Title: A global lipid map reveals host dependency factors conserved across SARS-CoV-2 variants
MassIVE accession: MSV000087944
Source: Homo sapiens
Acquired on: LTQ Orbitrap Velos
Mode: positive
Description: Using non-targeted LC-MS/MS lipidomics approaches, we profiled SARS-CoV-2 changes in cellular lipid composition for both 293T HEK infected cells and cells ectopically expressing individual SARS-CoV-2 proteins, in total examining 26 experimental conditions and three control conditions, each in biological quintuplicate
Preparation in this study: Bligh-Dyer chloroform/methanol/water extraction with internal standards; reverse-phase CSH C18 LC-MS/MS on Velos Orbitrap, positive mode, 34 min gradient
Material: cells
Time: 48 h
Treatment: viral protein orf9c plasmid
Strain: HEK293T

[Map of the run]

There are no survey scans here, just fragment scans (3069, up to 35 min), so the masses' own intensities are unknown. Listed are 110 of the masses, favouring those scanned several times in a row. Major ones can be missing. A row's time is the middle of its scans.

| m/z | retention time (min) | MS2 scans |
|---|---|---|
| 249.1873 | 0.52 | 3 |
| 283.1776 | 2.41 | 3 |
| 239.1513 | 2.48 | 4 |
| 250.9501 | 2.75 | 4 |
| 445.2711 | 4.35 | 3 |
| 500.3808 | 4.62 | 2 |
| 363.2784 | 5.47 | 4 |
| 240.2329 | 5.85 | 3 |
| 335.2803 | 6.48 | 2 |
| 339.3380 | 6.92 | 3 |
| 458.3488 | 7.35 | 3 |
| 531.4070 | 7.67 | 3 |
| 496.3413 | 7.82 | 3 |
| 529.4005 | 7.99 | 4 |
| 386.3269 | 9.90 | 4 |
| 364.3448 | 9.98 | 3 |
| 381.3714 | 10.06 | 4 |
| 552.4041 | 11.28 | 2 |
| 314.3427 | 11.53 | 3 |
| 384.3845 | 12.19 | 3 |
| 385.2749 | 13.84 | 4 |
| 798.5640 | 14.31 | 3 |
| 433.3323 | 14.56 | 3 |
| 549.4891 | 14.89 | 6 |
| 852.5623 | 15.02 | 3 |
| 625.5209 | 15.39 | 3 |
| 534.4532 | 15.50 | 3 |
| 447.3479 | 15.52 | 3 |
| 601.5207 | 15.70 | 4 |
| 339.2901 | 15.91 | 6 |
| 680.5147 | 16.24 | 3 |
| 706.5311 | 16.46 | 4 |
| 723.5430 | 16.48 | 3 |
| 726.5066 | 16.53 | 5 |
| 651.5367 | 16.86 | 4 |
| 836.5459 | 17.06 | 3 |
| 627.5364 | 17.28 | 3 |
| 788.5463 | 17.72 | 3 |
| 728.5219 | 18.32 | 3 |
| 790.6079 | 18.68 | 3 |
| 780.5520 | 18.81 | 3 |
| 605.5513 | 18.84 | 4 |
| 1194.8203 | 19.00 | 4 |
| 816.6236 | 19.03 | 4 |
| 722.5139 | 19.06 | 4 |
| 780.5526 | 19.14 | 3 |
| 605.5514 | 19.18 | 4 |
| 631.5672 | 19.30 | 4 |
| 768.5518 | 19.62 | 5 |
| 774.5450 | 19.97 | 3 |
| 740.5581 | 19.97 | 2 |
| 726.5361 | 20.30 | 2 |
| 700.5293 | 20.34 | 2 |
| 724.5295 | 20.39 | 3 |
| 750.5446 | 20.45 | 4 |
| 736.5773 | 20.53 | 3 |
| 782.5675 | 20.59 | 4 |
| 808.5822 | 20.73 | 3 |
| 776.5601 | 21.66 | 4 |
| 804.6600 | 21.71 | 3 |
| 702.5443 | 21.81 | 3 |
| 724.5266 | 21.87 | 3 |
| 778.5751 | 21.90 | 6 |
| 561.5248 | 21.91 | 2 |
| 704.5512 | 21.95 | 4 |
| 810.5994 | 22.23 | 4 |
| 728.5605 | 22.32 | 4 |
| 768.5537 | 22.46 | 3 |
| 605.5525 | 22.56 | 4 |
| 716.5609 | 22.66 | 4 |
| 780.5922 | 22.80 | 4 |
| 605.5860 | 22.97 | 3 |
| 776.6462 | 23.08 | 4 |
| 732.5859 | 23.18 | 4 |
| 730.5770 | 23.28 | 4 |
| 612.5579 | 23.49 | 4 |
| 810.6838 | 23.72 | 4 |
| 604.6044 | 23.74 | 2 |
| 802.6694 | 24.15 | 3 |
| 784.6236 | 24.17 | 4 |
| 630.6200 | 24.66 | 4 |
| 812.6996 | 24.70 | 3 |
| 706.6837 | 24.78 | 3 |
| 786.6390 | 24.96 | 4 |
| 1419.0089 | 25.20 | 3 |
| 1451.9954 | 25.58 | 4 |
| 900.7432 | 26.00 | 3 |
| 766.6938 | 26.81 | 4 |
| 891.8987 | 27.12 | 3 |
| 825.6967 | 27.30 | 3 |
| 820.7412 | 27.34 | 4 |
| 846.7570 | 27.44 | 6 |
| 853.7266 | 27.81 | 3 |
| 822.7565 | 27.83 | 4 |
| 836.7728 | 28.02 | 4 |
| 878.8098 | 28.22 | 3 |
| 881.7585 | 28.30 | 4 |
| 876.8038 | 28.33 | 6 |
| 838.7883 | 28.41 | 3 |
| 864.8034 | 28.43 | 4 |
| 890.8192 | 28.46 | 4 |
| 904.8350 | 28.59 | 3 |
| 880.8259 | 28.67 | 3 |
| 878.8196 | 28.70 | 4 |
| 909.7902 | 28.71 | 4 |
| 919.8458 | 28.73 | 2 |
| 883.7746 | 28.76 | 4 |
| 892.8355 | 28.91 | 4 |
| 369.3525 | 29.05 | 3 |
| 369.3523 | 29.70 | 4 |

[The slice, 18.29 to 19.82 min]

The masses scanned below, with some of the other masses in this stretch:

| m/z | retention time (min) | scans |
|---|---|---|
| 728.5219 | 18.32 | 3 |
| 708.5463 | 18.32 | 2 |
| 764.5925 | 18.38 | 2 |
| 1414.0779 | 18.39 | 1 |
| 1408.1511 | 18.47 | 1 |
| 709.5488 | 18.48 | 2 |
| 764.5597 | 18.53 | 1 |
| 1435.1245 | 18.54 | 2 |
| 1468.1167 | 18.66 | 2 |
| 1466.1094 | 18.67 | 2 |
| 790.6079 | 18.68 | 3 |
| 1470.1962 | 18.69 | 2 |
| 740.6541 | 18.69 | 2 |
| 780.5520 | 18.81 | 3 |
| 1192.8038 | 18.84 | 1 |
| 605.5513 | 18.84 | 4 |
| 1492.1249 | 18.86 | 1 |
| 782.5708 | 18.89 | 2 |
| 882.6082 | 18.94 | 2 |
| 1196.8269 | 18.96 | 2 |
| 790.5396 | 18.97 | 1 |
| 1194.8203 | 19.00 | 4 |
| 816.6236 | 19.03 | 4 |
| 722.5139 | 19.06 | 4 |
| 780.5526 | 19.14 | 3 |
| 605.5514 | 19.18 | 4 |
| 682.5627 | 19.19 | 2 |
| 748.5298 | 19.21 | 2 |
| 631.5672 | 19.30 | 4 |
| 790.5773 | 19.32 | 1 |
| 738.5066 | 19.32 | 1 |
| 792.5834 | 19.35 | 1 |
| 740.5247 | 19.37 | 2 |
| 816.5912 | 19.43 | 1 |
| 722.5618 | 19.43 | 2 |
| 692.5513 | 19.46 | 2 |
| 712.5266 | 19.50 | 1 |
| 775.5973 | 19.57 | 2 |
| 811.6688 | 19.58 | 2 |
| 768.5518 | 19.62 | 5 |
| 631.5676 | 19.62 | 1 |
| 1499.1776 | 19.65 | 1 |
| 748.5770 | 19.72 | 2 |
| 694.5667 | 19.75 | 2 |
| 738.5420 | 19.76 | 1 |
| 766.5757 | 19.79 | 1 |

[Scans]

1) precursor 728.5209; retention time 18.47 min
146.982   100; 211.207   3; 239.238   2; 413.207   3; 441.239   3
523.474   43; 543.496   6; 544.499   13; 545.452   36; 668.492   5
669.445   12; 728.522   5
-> C38H76NNaO8P+; most likely C38H76NO8P as [M+Na]+. No structure assigned. Estimated probability 0.90. Likely class: Glycerophospholipids.
Assigned peaks:
- 146.982: C2H5NaO4P+
- 523.474: C33H63O4+
- 728.522: C38H76NNaO8P+ (precursor)

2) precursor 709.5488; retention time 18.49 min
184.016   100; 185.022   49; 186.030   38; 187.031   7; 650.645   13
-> Ranked ion formulas (unconfirmed): C37H78N2O8P+, score 0.09.

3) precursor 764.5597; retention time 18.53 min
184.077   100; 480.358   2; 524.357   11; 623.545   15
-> Ion formula probably C44H79NO7P+. Estimated probability 0.82. Likely class: Glycerophospholipids.
Assigned peaks:
- 184.077: C12H10NO+

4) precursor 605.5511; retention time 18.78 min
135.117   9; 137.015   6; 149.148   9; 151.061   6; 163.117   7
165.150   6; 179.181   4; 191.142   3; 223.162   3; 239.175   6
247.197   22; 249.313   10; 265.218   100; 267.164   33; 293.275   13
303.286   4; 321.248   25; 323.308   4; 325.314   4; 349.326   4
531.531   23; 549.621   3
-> Ion formula probably C39H73O4+.

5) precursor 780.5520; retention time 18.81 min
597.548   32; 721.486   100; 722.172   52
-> Ion formula probably C42H80NNaO8P+. Much of the strong signal is not assigned to this ion.

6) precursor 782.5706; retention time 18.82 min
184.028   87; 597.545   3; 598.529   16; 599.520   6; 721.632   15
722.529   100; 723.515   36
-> Ion formula probably C44H81NO8P+.

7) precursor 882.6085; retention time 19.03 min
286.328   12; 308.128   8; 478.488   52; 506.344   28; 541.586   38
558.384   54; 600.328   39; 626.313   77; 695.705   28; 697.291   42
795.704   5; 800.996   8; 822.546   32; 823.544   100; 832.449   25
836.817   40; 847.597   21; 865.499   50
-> Ion formula probably C45H89NO13P+. Another ion of the same compound would help confirm this. Much of the strong signal is not assigned to this ion.

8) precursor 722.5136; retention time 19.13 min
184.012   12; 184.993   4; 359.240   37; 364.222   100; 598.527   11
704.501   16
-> Ion formula probably C41H73NO7P+. This scan alone may not settle the call.

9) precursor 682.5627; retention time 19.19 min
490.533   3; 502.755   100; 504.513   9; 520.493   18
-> Likely inorganic or metal-containing ion. Estimated probability 0.80.

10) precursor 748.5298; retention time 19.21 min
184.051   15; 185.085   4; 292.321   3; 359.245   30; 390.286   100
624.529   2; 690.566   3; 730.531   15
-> Ion formula probably C43H75NO7P+. This scan alone may not settle the call.

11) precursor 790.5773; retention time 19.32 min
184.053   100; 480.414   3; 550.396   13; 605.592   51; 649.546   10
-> Ion formula probably C46H81NO7P+. Estimated probability 0.83. Likely class: Glycerophospholipids. This scan alone may not settle the call.
Assigned peaks:
- 605.592: C43H75N+•

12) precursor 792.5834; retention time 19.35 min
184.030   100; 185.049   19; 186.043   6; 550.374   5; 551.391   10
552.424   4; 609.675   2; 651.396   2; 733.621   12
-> Ion formula probably C46H81NO7P+. The selected precursor is its M+2 isotope peak. Estimated probability 0.67.

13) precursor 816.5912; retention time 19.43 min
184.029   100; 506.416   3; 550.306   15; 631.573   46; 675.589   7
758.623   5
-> Ion formula probably C48H83NO7P+. This scan alone may not settle the call. Estimated probability 0.73.
Assigned peaks:
- 184.029: C8H9O3P+•
- 550.306: C30H47O7P+•

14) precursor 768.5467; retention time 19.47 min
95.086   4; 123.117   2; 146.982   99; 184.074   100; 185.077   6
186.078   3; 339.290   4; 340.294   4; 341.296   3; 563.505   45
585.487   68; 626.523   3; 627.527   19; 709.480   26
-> Ion formula probably C43H77NO8P+. The selected precursor is its M+2 isotope peak. Estimated probability 0.64.

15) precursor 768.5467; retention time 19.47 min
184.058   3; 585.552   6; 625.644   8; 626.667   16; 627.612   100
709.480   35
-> Composition C43H77NO8P+; not identified further. The selected precursor is its M+2 isotope peak.

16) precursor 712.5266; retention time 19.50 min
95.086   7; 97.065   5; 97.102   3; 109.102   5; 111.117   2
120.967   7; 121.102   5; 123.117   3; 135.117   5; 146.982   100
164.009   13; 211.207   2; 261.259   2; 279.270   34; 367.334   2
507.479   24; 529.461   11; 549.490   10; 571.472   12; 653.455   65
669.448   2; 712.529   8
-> Probably PC O-30:1, C38H76NO7P, as [M+Na]+. Estimated probability 0.87.
Assigned peaks:
- 95.086: C7H11+
- 97.065: C6H9O+
- 109.102: C8H13+
- 121.102: C9H13+
- 135.117: C10H15+
- 146.982: C2H5NaO4P+
- 164.009: C2H8NNaO4P+
- 279.270: C19H35O+
- 507.479: C33H63O3+
- 549.490: C35H65O4+
- 653.455: C35H67NaO7P+
- 712.529: C38H76NNaO7P+ (precursor)

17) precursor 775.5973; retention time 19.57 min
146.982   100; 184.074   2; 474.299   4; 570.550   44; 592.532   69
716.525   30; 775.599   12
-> Ion formula probably C42H84N2O8P+. Estimated probability 0.90. Likely class: Glycerophospholipids. This scan alone may not settle the call.
Assigned peaks:
- 474.299: C24H45NO6P+
- 592.532: C37H70NO4+
- 716.525: C39H75NO8P+
- 775.599: C42H84N2O8P+ (precursor)

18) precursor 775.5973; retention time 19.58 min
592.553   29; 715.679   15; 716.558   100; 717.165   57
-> Ion formula probably C42H84N2O8P+. This scan alone may not settle the call.

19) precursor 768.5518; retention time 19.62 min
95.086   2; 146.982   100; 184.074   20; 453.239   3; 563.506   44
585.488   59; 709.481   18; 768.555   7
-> C41H80NNaO8P+; most likely C41H80NO8P as [M+Na]+. No structure assigned. Estimated probability 0.74. Likely class: Glycerophospholipids.
Assigned peaks:
- 146.982: C2H5NaO4P+
- 563.506: C36H67O4+
- 709.481: C38H71NaO8P+
- 768.555: C41H80NNaO8P+ (precursor)

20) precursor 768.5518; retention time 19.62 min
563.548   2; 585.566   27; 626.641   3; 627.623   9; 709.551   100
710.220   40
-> Ion formula probably C41H80NNaO8P+. This scan alone may not settle the call.

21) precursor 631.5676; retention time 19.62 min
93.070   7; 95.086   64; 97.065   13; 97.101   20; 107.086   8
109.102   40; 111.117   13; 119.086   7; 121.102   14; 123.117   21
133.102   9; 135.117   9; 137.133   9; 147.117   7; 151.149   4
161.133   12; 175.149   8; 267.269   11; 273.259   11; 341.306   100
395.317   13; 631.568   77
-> C41H75O4+; most likely C41H76O5 as [M+H-H2O]+. No structure assigned. Estimated probability 0.91. Likely class: Glycerolipids.
Assigned peaks:
- 93.070: C7H9+
- 95.086: C7H11+
- 97.065: C6H9O+
- 97.101: C7H13+
- 107.086: C8H11+
- 109.102: C8H13+
- 111.117: C8H15+
- 119.086: C9H11+
- 121.102: C9H13+
- 123.117: C9H15+
- 133.102: C10H13+
- 135.117: C10H15+
- 137.133: C10H17+
- 147.117: C11H15+
- 151.149: C11H19+
- 161.133: C12H17+
- 175.149: C13H19+
- 267.269: C18H35O+
- 273.259: C20H33+
- 341.306: C21H41O3+
- 395.317: C24H43O4+
- 631.568: C41H75O4+ (precursor)

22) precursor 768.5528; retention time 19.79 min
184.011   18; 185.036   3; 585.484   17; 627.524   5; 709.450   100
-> Ion formula probably C41H80NNaO8P+. Much of the strong signal is not assigned to this ion.

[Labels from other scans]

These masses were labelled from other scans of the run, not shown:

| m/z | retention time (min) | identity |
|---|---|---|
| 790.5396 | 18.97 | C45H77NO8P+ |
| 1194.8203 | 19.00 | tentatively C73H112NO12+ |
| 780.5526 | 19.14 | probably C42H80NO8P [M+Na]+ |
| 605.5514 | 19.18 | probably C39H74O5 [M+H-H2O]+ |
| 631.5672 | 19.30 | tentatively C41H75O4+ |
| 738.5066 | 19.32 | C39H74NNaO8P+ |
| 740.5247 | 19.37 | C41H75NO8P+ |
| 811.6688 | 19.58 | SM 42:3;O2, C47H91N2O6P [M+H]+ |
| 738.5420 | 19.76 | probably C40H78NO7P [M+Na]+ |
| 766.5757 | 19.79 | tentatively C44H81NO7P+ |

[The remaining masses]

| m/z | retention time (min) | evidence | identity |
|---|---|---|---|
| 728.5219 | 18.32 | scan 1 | probably C38H76NO8P [M+Na]+ |
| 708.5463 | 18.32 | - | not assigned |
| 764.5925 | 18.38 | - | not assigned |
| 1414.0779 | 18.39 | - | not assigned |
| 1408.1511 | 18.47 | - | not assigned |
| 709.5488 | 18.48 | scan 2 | not assigned |
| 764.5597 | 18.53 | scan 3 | tentatively C44H79NO7P+ |
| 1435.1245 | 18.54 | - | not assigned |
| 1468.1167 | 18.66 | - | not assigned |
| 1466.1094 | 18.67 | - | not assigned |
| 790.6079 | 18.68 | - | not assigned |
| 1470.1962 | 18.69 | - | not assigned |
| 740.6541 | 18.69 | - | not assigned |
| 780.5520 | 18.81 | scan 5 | tentatively C42H80NNaO8P+ (the spectrum may be mixed) |
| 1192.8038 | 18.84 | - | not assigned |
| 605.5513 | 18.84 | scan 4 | tentatively C39H73O4+ |
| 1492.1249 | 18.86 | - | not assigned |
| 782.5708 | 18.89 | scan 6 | tentatively C44H81NO8P+ |
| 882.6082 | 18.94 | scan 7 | tentatively C45H89NO13P+ (the spectrum may be mixed) |
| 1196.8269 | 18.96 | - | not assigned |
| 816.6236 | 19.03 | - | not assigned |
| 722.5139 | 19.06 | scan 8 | tentatively C41H73NO7P+ |
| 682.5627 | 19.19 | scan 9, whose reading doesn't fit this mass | not assigned |
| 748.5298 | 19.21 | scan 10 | tentatively C43H75NO7P+ |
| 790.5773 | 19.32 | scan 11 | tentatively C46H81NO7P+ |
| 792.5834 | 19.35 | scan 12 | perhaps an isotope peak of C46H81NO7P+ |
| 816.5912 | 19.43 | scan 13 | tentatively C48H83NO7P+ |
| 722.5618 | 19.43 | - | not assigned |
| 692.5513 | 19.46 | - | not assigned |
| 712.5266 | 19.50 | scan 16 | likely PC O-30:1, C38H76NO7P [M+Na]+ |
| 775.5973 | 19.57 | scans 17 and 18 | tentatively C42H84N2O8P+ |
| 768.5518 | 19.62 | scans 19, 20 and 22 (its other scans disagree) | probably C41H80NO8P [M+Na]+ |
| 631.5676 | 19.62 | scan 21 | probably C41H76O5 [M+H-H2O]+ |
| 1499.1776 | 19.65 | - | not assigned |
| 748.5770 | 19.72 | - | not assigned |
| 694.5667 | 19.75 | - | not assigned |